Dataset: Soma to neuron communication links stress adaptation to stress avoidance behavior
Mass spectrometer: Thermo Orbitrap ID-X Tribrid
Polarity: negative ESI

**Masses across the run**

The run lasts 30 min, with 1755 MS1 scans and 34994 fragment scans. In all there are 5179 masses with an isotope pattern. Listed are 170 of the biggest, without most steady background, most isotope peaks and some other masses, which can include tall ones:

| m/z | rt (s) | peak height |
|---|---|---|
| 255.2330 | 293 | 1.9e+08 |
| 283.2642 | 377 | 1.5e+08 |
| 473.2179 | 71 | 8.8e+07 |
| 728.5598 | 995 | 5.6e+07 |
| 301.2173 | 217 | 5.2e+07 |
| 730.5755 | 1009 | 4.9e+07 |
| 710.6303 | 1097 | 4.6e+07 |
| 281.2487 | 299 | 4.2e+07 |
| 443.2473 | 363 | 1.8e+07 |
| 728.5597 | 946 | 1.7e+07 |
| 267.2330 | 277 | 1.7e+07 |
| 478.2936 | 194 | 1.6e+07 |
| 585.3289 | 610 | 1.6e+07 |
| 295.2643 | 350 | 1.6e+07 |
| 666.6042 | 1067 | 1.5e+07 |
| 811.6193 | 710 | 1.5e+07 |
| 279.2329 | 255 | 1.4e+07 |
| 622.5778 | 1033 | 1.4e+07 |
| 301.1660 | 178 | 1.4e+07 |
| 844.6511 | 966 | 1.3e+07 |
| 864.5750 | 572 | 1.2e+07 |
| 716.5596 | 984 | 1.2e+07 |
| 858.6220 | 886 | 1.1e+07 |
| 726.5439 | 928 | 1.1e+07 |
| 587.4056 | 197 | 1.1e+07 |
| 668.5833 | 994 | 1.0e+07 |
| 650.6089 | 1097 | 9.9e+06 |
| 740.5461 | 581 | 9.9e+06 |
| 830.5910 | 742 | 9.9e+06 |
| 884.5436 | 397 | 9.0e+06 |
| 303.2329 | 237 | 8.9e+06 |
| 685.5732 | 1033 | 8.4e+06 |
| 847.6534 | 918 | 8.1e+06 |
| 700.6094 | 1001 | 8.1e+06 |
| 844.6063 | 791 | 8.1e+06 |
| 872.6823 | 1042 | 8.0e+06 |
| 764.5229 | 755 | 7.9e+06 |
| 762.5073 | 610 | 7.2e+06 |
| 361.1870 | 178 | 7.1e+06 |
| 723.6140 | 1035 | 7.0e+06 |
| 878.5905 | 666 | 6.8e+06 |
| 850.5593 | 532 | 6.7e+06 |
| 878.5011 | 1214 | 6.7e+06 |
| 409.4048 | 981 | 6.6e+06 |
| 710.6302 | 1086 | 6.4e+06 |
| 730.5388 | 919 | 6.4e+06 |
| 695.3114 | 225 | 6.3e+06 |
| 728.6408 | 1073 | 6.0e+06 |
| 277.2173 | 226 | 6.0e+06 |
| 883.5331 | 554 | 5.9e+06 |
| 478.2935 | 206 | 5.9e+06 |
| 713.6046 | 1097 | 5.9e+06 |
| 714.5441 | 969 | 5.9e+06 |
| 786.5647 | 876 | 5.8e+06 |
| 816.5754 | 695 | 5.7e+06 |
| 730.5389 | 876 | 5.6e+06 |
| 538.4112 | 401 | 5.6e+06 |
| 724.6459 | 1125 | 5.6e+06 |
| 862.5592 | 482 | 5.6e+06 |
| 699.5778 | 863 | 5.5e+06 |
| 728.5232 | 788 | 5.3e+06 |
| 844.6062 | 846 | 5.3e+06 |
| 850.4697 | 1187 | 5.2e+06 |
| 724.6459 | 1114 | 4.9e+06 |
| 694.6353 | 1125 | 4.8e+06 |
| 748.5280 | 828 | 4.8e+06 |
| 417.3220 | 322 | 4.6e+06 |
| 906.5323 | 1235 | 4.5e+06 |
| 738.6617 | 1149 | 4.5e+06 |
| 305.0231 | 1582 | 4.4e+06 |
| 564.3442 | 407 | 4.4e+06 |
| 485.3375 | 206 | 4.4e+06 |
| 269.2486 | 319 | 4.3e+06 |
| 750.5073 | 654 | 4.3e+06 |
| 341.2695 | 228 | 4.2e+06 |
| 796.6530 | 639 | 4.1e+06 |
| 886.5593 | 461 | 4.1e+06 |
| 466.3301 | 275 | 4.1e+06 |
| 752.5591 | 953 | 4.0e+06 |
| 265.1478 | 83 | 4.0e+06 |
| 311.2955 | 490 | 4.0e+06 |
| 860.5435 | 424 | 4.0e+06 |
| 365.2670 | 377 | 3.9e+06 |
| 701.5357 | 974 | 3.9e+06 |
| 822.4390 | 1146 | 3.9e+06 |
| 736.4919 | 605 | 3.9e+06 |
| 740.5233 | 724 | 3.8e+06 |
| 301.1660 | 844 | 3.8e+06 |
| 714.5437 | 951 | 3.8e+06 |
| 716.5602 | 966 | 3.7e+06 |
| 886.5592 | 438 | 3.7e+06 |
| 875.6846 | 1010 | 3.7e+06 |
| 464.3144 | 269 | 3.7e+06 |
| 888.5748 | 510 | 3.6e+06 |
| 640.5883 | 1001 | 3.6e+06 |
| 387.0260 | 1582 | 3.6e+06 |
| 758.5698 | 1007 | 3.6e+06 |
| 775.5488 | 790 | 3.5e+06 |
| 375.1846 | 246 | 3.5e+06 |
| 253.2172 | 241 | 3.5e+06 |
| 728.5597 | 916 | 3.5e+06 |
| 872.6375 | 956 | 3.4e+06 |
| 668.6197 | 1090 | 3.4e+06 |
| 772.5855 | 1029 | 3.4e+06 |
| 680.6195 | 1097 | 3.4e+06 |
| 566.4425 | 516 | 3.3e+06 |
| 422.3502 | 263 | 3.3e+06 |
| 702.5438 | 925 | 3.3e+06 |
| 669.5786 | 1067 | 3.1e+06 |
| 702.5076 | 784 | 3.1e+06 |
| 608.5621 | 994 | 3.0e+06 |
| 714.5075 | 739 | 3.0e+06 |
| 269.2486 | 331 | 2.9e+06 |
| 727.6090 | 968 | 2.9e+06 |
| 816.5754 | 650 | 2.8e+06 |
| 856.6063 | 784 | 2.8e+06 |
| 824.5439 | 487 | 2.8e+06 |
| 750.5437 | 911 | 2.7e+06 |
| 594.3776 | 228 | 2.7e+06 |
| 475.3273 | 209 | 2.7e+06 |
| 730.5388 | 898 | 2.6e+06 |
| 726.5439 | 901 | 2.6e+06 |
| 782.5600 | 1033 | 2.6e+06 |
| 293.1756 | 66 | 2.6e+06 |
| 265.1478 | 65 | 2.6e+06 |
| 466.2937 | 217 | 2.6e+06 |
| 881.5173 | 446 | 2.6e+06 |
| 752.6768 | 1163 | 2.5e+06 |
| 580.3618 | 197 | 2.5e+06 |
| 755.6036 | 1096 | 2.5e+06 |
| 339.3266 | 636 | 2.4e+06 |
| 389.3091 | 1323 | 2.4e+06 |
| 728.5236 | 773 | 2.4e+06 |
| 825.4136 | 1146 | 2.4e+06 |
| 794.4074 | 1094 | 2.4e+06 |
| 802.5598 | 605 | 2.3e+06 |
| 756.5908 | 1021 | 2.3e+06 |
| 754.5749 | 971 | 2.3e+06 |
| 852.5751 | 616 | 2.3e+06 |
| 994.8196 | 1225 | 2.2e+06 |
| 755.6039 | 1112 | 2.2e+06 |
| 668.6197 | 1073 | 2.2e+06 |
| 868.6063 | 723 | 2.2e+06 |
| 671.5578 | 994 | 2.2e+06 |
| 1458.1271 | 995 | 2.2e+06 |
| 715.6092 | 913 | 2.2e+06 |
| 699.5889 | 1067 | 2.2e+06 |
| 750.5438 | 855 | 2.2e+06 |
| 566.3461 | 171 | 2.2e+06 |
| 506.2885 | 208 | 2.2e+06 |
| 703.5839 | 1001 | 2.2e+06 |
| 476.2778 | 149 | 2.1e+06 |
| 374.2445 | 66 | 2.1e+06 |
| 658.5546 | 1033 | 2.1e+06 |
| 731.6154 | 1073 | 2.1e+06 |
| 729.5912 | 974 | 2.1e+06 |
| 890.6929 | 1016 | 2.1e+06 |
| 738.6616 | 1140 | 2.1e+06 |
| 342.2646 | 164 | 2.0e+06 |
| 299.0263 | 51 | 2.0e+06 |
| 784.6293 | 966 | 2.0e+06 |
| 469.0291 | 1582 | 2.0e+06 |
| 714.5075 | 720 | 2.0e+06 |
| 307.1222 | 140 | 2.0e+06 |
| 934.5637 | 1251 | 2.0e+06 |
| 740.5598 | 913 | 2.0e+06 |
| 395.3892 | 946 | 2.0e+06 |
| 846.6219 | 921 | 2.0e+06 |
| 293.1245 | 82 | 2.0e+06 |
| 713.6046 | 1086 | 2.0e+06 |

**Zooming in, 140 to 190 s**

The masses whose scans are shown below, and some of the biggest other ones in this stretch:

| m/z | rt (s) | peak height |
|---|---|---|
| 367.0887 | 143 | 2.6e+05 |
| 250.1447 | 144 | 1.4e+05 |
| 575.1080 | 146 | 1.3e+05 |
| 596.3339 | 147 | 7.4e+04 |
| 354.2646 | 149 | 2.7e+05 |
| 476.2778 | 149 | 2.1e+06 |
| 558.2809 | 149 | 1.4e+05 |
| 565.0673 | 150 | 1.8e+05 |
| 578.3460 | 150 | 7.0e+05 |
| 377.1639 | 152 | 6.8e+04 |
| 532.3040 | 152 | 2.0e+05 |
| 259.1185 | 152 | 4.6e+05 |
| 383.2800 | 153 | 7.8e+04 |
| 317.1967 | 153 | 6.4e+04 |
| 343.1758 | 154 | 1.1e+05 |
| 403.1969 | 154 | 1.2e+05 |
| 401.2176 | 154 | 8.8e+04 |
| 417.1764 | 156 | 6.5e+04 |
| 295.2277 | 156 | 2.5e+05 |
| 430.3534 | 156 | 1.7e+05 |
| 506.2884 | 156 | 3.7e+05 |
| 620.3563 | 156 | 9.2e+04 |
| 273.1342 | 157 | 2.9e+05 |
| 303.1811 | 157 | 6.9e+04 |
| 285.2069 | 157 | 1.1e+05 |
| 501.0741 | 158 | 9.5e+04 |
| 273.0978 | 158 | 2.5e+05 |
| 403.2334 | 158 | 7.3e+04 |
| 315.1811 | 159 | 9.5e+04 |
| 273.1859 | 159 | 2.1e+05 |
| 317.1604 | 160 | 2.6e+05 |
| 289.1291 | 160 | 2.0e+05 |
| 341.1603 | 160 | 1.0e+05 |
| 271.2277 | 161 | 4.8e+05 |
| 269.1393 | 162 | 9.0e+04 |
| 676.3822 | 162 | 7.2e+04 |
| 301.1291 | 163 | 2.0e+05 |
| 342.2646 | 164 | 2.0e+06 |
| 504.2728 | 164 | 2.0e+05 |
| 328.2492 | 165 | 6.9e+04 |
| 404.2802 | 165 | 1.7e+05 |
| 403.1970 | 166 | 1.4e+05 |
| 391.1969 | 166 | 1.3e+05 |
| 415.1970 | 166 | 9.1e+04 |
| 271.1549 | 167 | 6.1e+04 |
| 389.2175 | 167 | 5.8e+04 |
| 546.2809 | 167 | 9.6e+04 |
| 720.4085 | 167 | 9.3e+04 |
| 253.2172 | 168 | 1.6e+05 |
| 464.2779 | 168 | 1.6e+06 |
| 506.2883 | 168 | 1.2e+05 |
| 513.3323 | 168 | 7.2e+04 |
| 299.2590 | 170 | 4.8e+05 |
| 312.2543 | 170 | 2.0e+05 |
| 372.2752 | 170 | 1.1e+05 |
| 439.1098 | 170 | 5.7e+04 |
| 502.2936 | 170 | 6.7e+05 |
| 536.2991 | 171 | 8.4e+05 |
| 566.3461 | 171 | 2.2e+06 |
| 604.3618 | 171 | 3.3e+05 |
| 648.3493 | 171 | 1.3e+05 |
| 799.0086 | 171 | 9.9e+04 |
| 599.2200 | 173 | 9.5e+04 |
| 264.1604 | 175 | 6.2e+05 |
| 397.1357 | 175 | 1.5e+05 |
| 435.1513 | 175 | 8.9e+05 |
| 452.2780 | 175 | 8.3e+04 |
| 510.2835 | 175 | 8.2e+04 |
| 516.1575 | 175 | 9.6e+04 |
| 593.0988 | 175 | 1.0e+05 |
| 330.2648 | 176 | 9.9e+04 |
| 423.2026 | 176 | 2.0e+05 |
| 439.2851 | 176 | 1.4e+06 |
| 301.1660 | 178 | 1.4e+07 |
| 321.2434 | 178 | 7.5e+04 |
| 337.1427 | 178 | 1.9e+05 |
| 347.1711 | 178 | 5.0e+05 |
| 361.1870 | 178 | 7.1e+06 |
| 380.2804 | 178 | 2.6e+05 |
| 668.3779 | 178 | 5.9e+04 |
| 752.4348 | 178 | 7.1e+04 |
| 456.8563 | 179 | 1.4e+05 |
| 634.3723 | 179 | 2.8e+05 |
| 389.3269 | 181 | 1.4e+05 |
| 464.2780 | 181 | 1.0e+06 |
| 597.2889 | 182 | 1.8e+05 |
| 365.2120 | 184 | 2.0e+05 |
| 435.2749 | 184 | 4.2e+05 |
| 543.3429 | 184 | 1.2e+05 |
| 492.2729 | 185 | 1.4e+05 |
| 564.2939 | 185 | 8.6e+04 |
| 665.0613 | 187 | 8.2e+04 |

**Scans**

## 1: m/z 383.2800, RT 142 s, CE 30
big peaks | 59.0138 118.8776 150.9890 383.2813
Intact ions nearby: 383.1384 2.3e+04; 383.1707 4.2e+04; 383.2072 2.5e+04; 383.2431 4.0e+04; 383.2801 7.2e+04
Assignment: Ion formula C22H39O5-; adduct and structure open.
Annotated peaks: 59.0138 C2H3O2-; 383.2813 precursor

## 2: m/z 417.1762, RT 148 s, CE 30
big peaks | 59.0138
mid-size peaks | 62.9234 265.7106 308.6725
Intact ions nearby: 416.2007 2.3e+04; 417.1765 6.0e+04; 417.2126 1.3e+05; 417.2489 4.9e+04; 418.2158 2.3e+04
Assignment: Ion formula C19H29O10-; adduct and structure open.
Annotated peaks: 59.0138 C2H3O2-

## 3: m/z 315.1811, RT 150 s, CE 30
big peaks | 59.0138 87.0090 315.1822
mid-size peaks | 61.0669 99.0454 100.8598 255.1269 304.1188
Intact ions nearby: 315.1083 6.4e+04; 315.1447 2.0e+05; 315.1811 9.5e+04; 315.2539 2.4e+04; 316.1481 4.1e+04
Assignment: Ion formula C16H27O6-; adduct and structure open.
Annotated peaks: 59.0138 C2H3O2-; 87.0090 C3H3O3-; 99.0454 C5H7O2-; 315.1822 precursor

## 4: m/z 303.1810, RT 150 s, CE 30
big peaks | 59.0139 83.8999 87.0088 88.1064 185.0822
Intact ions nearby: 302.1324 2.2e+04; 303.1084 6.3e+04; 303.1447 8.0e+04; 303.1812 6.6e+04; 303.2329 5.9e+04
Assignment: Ion formula C15H27O6-; adduct and structure open.
Annotated peaks: 59.0139 C2H3O2-; 87.0088 C3H3O3-; 185.0822 C9H13O4-

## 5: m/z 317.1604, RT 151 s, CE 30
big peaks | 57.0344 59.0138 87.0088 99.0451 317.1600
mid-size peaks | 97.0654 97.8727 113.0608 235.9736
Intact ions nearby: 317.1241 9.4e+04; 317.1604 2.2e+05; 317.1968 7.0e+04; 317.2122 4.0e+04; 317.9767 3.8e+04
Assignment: Ion formula C15H25O7-; adduct and structure open.
Annotated peaks: 57.0344 C3H5O-; 59.0138 C2H3O2-; 87.0088 C3H3O3-; 97.0654 C6H9O-; 99.0451 C5H7O2-; 113.0608 C6H9O2-; 317.1600 precursor

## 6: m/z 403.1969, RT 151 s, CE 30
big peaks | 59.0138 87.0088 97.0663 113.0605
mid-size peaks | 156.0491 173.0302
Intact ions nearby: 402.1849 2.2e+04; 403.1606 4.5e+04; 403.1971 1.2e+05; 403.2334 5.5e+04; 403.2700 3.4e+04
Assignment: Ion formula C19H31O9-; adduct and structure open.
Annotated peaks: 59.0138 C2H3O2-; 87.0088 C3H3O3-; 97.0663 C6H9O-; 113.0605 C6H9O2-

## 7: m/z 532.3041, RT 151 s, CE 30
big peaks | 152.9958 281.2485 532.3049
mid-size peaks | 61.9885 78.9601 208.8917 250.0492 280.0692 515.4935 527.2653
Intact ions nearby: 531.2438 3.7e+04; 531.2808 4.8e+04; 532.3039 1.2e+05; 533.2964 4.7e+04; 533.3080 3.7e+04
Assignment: Ion formula probably C26H47NO8P-.
Annotated peaks: 152.9958 C3H6O5P-; 250.0492 C8H13NO6P-; 281.2485 C18H33O2-; 532.3049 precursor

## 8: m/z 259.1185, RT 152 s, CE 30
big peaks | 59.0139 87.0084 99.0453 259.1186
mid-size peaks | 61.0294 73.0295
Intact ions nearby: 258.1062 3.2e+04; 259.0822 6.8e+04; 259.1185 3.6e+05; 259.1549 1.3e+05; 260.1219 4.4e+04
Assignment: Ion formula C12H19O6-; adduct and structure open.
Annotated peaks: 59.0139 C2H3O2-; 61.0294 C2H5O2-; 73.0295 C3H5O2-; 87.0084 C3H3O3-; 99.0453 C5H7O2-; 259.1186 precursor

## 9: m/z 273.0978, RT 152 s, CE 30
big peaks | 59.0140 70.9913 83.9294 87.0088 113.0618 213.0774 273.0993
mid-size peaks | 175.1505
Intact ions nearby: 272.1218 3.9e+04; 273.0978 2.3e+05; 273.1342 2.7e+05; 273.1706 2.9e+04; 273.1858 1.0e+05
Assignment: Ion formula C12H17O7-; adduct and structure open.
Annotated peaks: 59.0140 C2H3O2-; 87.0088 C3H3O3-; 113.0618 C6H9O2-; 213.0774 C10H13O5-; 273.0993 precursor

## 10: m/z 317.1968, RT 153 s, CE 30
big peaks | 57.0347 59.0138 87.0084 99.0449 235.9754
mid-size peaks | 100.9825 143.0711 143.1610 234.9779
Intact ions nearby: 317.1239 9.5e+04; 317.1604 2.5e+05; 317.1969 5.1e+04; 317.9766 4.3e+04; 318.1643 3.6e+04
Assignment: Ion formula C16H29O6-; adduct and structure open.
Annotated peaks: 57.0347 C3H5O-; 59.0138 C2H3O2-; 87.0084 C3H3O3-; 99.0449 C5H7O2-; 143.0711 C7H11O3-

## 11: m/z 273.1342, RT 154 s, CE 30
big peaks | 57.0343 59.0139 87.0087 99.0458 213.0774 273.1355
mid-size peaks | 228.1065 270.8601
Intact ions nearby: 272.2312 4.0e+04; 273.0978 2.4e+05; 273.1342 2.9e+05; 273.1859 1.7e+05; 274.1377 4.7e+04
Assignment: Ion formula C13H21O6-; adduct and structure open.
Annotated peaks: 57.0343 C3H5O-; 59.0139 C2H3O2-; 87.0087 C3H3O3-; 99.0458 C5H7O2-; 213.0774 C10H13O5-; 273.1355 precursor

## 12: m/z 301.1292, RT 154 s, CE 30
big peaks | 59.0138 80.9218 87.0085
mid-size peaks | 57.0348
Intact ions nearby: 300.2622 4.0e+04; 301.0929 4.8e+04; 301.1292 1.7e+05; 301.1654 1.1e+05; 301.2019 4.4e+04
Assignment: Ion formula C14H21O7-; adduct and structure open.
Annotated peaks: 57.0348 C3H5O-; 59.0138 C2H3O2-; 87.0085 C3H3O3-

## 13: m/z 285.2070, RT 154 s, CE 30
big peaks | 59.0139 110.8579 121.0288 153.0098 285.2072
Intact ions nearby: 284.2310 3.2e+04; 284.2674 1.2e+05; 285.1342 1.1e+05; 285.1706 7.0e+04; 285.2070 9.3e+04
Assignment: Ion formula C16H29O4-; adduct and structure open.
Annotated peaks: 59.0139 C2H3O2-; 121.0288 C7H5O2-; 285.2072 precursor

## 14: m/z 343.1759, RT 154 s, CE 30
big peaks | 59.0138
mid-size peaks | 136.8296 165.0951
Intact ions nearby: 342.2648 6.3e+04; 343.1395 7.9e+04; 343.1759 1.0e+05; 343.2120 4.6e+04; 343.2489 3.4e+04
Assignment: Ion formula C17H27O7-; adduct and structure open.
Annotated peaks: 59.0138 C2H3O2-

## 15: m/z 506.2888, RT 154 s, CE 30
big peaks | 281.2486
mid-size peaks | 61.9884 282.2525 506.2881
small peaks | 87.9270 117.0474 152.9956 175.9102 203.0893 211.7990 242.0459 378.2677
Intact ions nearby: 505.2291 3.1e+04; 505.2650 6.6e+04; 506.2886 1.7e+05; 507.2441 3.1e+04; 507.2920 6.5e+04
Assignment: Ion formula C24H45NO8P-; adduct and structure open.
Annotated peaks: 152.9956 C3H6O5P-; 281.2486 C18H33O2-; 506.2881 precursor

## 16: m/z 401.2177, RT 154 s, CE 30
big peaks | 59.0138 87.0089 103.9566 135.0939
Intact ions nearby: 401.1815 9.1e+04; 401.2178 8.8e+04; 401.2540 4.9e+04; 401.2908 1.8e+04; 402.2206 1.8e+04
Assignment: Ion formula C20H33O8-; adduct and structure open.
Annotated peaks: 59.0138 C2H3O2-; 87.0089 C3H3O3-

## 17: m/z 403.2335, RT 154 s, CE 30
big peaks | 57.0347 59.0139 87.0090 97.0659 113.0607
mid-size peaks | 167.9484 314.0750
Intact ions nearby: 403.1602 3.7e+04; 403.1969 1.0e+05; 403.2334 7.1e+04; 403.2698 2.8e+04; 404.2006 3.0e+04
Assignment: Ion formula C20H35O8-; adduct and structure open.
Annotated peaks: 57.0347 C3H5O-; 59.0139 C2H3O2-; 87.0090 C3H3O3-; 97.0659 C6H9O-; 113.0607 C6H9O2-

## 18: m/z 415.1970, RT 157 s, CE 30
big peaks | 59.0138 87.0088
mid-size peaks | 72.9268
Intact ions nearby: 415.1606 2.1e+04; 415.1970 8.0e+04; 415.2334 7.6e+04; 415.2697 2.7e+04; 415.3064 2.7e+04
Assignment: Ion formula C20H31O9-; adduct and structure open.
Annotated peaks: 59.0138 C2H3O2-; 87.0088 C3H3O3-

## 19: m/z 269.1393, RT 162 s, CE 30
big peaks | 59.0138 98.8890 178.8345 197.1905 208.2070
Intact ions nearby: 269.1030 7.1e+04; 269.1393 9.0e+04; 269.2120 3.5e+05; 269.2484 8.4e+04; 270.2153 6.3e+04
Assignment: Ion formula probably C14H21O5-. The spectrum may be mixed.

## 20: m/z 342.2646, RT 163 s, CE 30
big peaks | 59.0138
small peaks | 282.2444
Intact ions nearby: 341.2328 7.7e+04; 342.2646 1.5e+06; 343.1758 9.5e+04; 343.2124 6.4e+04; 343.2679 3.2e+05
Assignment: Ion formula C19H36NO4-; adduct and structure open.
Annotated peaks: 59.0138 C2H3O2-

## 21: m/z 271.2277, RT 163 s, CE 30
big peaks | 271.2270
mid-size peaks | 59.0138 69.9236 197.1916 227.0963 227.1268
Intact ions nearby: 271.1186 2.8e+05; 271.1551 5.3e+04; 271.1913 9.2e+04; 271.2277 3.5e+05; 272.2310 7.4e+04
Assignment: Ion formula probably C16H31O3-. The spectrum may be mixed.

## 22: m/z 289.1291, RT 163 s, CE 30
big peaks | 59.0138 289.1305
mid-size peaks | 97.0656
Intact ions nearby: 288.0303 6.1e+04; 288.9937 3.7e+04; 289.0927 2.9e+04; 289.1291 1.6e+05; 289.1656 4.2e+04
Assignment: Ion formula probably C13H21O7-.
Annotated peaks: 59.0138 C2H3O2-; 97.0656 C6H9O-; 289.1305 precursor

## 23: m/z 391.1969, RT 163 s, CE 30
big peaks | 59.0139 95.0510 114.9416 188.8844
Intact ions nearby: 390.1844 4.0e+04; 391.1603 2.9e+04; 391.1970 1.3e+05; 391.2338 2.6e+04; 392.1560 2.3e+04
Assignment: Ion formula probably C18H31O9-.
Annotated peaks: 59.0139 C2H3O2-; 95.0510 C6H7O-

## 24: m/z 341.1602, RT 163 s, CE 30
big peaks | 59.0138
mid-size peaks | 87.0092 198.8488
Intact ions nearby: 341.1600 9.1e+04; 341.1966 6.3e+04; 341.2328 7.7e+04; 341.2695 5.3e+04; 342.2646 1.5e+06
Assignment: Ion formula C17H25O7-; adduct and structure open.
Annotated peaks: 59.0138 C2H3O2-; 87.0092 C3H3O3-

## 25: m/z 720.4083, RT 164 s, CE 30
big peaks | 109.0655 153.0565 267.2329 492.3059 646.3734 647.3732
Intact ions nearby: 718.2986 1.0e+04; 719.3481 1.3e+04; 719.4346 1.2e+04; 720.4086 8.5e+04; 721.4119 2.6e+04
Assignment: Ion formula C35H63NO12P-; adduct and structure open.
Annotated peaks: 109.0655 C7H9O-; 153.0565 C8H9O3-; 267.2329 C17H31O2-; 646.3734 C32H57NO10P-

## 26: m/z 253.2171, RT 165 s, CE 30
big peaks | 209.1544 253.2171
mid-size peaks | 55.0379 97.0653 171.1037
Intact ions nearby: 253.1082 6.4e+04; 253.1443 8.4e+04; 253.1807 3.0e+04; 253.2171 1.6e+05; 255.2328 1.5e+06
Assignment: Ion formula C16H29O2-; adduct and structure open.
Annotated peaks: 97.0653 C6H9O-; 209.1544 C13H21O2-; 253.2171 precursor

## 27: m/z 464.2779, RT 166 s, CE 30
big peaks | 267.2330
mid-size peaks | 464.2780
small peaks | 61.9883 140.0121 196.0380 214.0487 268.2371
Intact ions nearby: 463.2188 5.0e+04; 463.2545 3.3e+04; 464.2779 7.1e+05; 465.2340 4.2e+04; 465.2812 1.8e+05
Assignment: LPE 17:1, C22H44NO7P, [M-H]-; lysophosphatidylethanolamine by its class-specific fragments. Double-bond position and branching are not determined.
Annotated peaks: 267.2330 C17H31O2-; 464.2780 precursor

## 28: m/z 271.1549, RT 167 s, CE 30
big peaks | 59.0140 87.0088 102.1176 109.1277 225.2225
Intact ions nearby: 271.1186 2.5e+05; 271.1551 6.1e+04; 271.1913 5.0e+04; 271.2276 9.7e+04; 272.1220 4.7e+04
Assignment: Ion formula C14H23O5-; adduct and structure open.
Annotated peaks: 59.0140 C2H3O2-; 87.0088 C3H3O3-

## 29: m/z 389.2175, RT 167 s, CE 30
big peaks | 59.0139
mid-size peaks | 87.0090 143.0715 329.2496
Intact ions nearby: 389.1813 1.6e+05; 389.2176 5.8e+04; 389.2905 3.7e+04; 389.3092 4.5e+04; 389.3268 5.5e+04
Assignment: Ion formula C19H33O8-; adduct and structure open.
Annotated peaks: 59.0139 C2H3O2-; 87.0090 C3H3O3-; 143.0715 C7H11O3-

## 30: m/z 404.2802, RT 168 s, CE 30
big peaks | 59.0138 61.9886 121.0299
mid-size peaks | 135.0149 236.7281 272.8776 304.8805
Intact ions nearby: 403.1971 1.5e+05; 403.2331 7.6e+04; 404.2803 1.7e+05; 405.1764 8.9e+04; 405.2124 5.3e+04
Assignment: Ion formula C24H38NO4-; adduct and structure open.
Annotated peaks: 59.0138 C2H3O2-; 121.0299 C7H5O2-

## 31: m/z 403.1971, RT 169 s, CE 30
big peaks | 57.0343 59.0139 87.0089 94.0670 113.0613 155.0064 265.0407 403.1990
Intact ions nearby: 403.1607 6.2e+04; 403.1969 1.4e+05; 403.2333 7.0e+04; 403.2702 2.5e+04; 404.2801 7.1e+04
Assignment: Ion formula C19H31O9-; adduct and structure open.
Annotated peaks: 57.0343 C3H5O-; 59.0139 C2H3O2-; 87.0089 C3H3O3-; 113.0613 C6H9O2-; 403.1990 precursor

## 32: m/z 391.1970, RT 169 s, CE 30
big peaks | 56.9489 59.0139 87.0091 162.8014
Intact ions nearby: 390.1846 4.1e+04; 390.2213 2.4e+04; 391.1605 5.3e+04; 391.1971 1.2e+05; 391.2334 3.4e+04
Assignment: Ion formula C18H31O9-; adduct and structure open.
Annotated peaks: 59.0139 C2H3O2-; 87.0091 C3H3O3-

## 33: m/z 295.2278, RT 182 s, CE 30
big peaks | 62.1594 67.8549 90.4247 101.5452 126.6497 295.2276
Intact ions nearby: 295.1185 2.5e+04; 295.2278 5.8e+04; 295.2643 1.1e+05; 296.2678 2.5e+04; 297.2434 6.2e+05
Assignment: Ion formula probably C18H31O3-. A better scan would help confirm this. The spectrum may be mixed.

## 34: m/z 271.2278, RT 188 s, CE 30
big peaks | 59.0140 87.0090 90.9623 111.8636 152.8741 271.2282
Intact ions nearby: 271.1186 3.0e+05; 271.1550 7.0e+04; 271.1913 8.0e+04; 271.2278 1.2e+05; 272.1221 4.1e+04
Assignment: Ion formula probably C16H31O3-. The spectrum may be mixed.
Annotated peaks: 59.0140 C2H3O2-; 87.0090 C3H3O3-; 271.2282 precursor

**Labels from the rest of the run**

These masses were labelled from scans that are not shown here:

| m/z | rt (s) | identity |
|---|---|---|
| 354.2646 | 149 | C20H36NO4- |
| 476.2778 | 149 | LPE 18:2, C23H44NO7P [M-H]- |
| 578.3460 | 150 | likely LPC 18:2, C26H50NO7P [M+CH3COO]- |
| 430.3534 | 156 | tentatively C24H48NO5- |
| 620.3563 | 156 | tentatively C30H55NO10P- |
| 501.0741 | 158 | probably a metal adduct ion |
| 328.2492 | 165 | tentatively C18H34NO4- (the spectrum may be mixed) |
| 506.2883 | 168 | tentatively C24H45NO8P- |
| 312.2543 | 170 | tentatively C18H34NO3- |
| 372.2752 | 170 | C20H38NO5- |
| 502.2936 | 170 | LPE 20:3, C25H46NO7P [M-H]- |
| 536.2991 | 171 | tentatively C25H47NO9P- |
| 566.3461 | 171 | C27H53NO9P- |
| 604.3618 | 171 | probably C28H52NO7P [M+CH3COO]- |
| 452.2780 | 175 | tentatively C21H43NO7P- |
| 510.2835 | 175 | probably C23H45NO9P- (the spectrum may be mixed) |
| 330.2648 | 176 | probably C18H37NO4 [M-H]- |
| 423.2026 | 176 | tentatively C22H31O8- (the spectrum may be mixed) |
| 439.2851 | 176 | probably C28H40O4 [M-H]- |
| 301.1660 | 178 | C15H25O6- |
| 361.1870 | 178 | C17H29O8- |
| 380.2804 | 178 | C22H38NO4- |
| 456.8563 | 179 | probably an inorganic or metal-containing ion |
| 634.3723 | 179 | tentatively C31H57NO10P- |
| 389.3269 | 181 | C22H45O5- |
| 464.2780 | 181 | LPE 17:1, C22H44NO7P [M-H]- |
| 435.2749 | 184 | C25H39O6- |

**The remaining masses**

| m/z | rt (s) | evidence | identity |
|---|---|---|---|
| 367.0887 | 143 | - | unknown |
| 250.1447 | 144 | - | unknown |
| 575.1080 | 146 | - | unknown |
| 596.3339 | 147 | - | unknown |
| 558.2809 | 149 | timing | probably [M-H+CH3COONa]- of the molecule that gives 476.2778 (LPE 18:2) |
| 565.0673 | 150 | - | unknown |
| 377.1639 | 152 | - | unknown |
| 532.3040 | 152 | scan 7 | tentatively C26H47NO8P- |
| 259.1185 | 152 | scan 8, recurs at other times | C12H19O6- (perhaps background, or a peak's tail) |
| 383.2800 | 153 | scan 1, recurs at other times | C22H39O5- (perhaps background, or a peak's tail) |
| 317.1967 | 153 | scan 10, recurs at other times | C16H29O6- (perhaps background, or a peak's tail) |
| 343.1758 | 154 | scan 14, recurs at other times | C17H27O7- (perhaps background, or a peak's tail) |
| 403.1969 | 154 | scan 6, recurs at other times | C19H31O9- (perhaps background, or a peak's tail) |
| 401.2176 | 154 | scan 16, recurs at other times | C20H33O8- (perhaps background, or a peak's tail) |
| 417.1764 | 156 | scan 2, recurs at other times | C19H29O10- (perhaps background, or a peak's tail) |
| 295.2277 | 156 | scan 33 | tentatively C18H31O3- (the spectrum may be mixed) |
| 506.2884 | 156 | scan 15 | C24H45NO8P- |
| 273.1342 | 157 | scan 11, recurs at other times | C13H21O6- (perhaps background, or a peak's tail) |
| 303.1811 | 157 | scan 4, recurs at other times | C15H27O6- (perhaps background, or a peak's tail) |
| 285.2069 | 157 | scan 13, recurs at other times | C16H29O4- (perhaps background, or a peak's tail) |
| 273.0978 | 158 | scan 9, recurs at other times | C12H17O7- (perhaps background, or a peak's tail) |
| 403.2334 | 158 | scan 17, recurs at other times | C20H35O8- (perhaps background, or a peak's tail) |
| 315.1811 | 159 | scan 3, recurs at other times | C16H27O6- (perhaps background, or a peak's tail) |
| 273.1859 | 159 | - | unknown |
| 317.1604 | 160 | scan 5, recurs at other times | C15H25O7- (perhaps background, or a peak's tail) |
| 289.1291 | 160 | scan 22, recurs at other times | tentatively C13H21O7- (perhaps background, or a peak's tail) |
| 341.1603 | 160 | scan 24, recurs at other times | C17H25O7- (perhaps background, or a peak's tail) |
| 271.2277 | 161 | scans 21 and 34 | tentatively C16H31O3- (the spectrum may be mixed) |
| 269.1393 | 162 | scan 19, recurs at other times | tentatively C14H21O5- (the spectrum may be mixed) (perhaps background, or a peak's tail) |
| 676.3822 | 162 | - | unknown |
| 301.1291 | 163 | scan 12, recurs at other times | C14H21O7- (perhaps background, or a peak's tail) |
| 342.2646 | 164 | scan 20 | C19H36NO4- |
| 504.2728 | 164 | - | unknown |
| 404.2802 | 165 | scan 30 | C24H38NO4- |
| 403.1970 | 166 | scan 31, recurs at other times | C19H31O9- (perhaps background, or a peak's tail) |
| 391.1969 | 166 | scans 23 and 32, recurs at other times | tentatively C18H31O9- (perhaps background, or a peak's tail) |
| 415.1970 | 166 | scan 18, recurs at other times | C20H31O9- (perhaps background, or a peak's tail) |
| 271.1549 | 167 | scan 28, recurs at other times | C14H23O5- (perhaps background, or a peak's tail) |
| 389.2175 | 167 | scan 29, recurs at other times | C19H33O8- (perhaps background, or a peak's tail) |
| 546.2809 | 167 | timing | probably [M-H+CH3COONa]- of the molecule that gives 464.2779 (LPE 17:1) |
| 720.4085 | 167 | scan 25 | C35H63NO12P- |
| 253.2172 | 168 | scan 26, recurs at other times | C16H29O2- (perhaps background, or a peak's tail) |
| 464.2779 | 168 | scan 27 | LPE 17:1, C22H44NO7P [M-H]- |
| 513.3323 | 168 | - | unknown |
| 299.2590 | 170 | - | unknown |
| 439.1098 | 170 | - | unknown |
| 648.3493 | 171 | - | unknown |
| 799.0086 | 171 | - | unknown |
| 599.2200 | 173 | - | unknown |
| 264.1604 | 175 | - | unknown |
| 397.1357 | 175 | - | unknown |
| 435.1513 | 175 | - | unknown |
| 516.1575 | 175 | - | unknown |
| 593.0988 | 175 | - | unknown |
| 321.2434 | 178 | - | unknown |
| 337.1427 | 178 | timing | probably [M+Cl]- of the molecule that gives 301.1660 (C15H26O6) |
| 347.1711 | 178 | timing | probably [M+HCOO]- of the molecule that gives 301.1660 (C15H26O6) |
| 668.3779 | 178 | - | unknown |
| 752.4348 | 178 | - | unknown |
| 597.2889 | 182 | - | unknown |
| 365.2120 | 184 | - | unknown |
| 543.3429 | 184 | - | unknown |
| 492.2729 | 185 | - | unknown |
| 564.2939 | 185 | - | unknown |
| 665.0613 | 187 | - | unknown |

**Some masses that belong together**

- At 149 s, 2 masses probably come from one molecule, LPE 18:2 (C23H44NO7P): 476.2778 [M-H]- and 558.2809 [M-H+CH3COONa]-.
- At 168 s, 2 masses probably come from one molecule, LPE 17:1 (C22H44NO7P): 464.2779 [M-H]- and 546.2809 [M-H+CH3COONa]-.
- At 178 s, 3 masses probably come from one molecule, C15H26O6: 301.1660 [M-H]-, 347.1711 [M+HCOO]- and 337.1427 [M+Cl]-.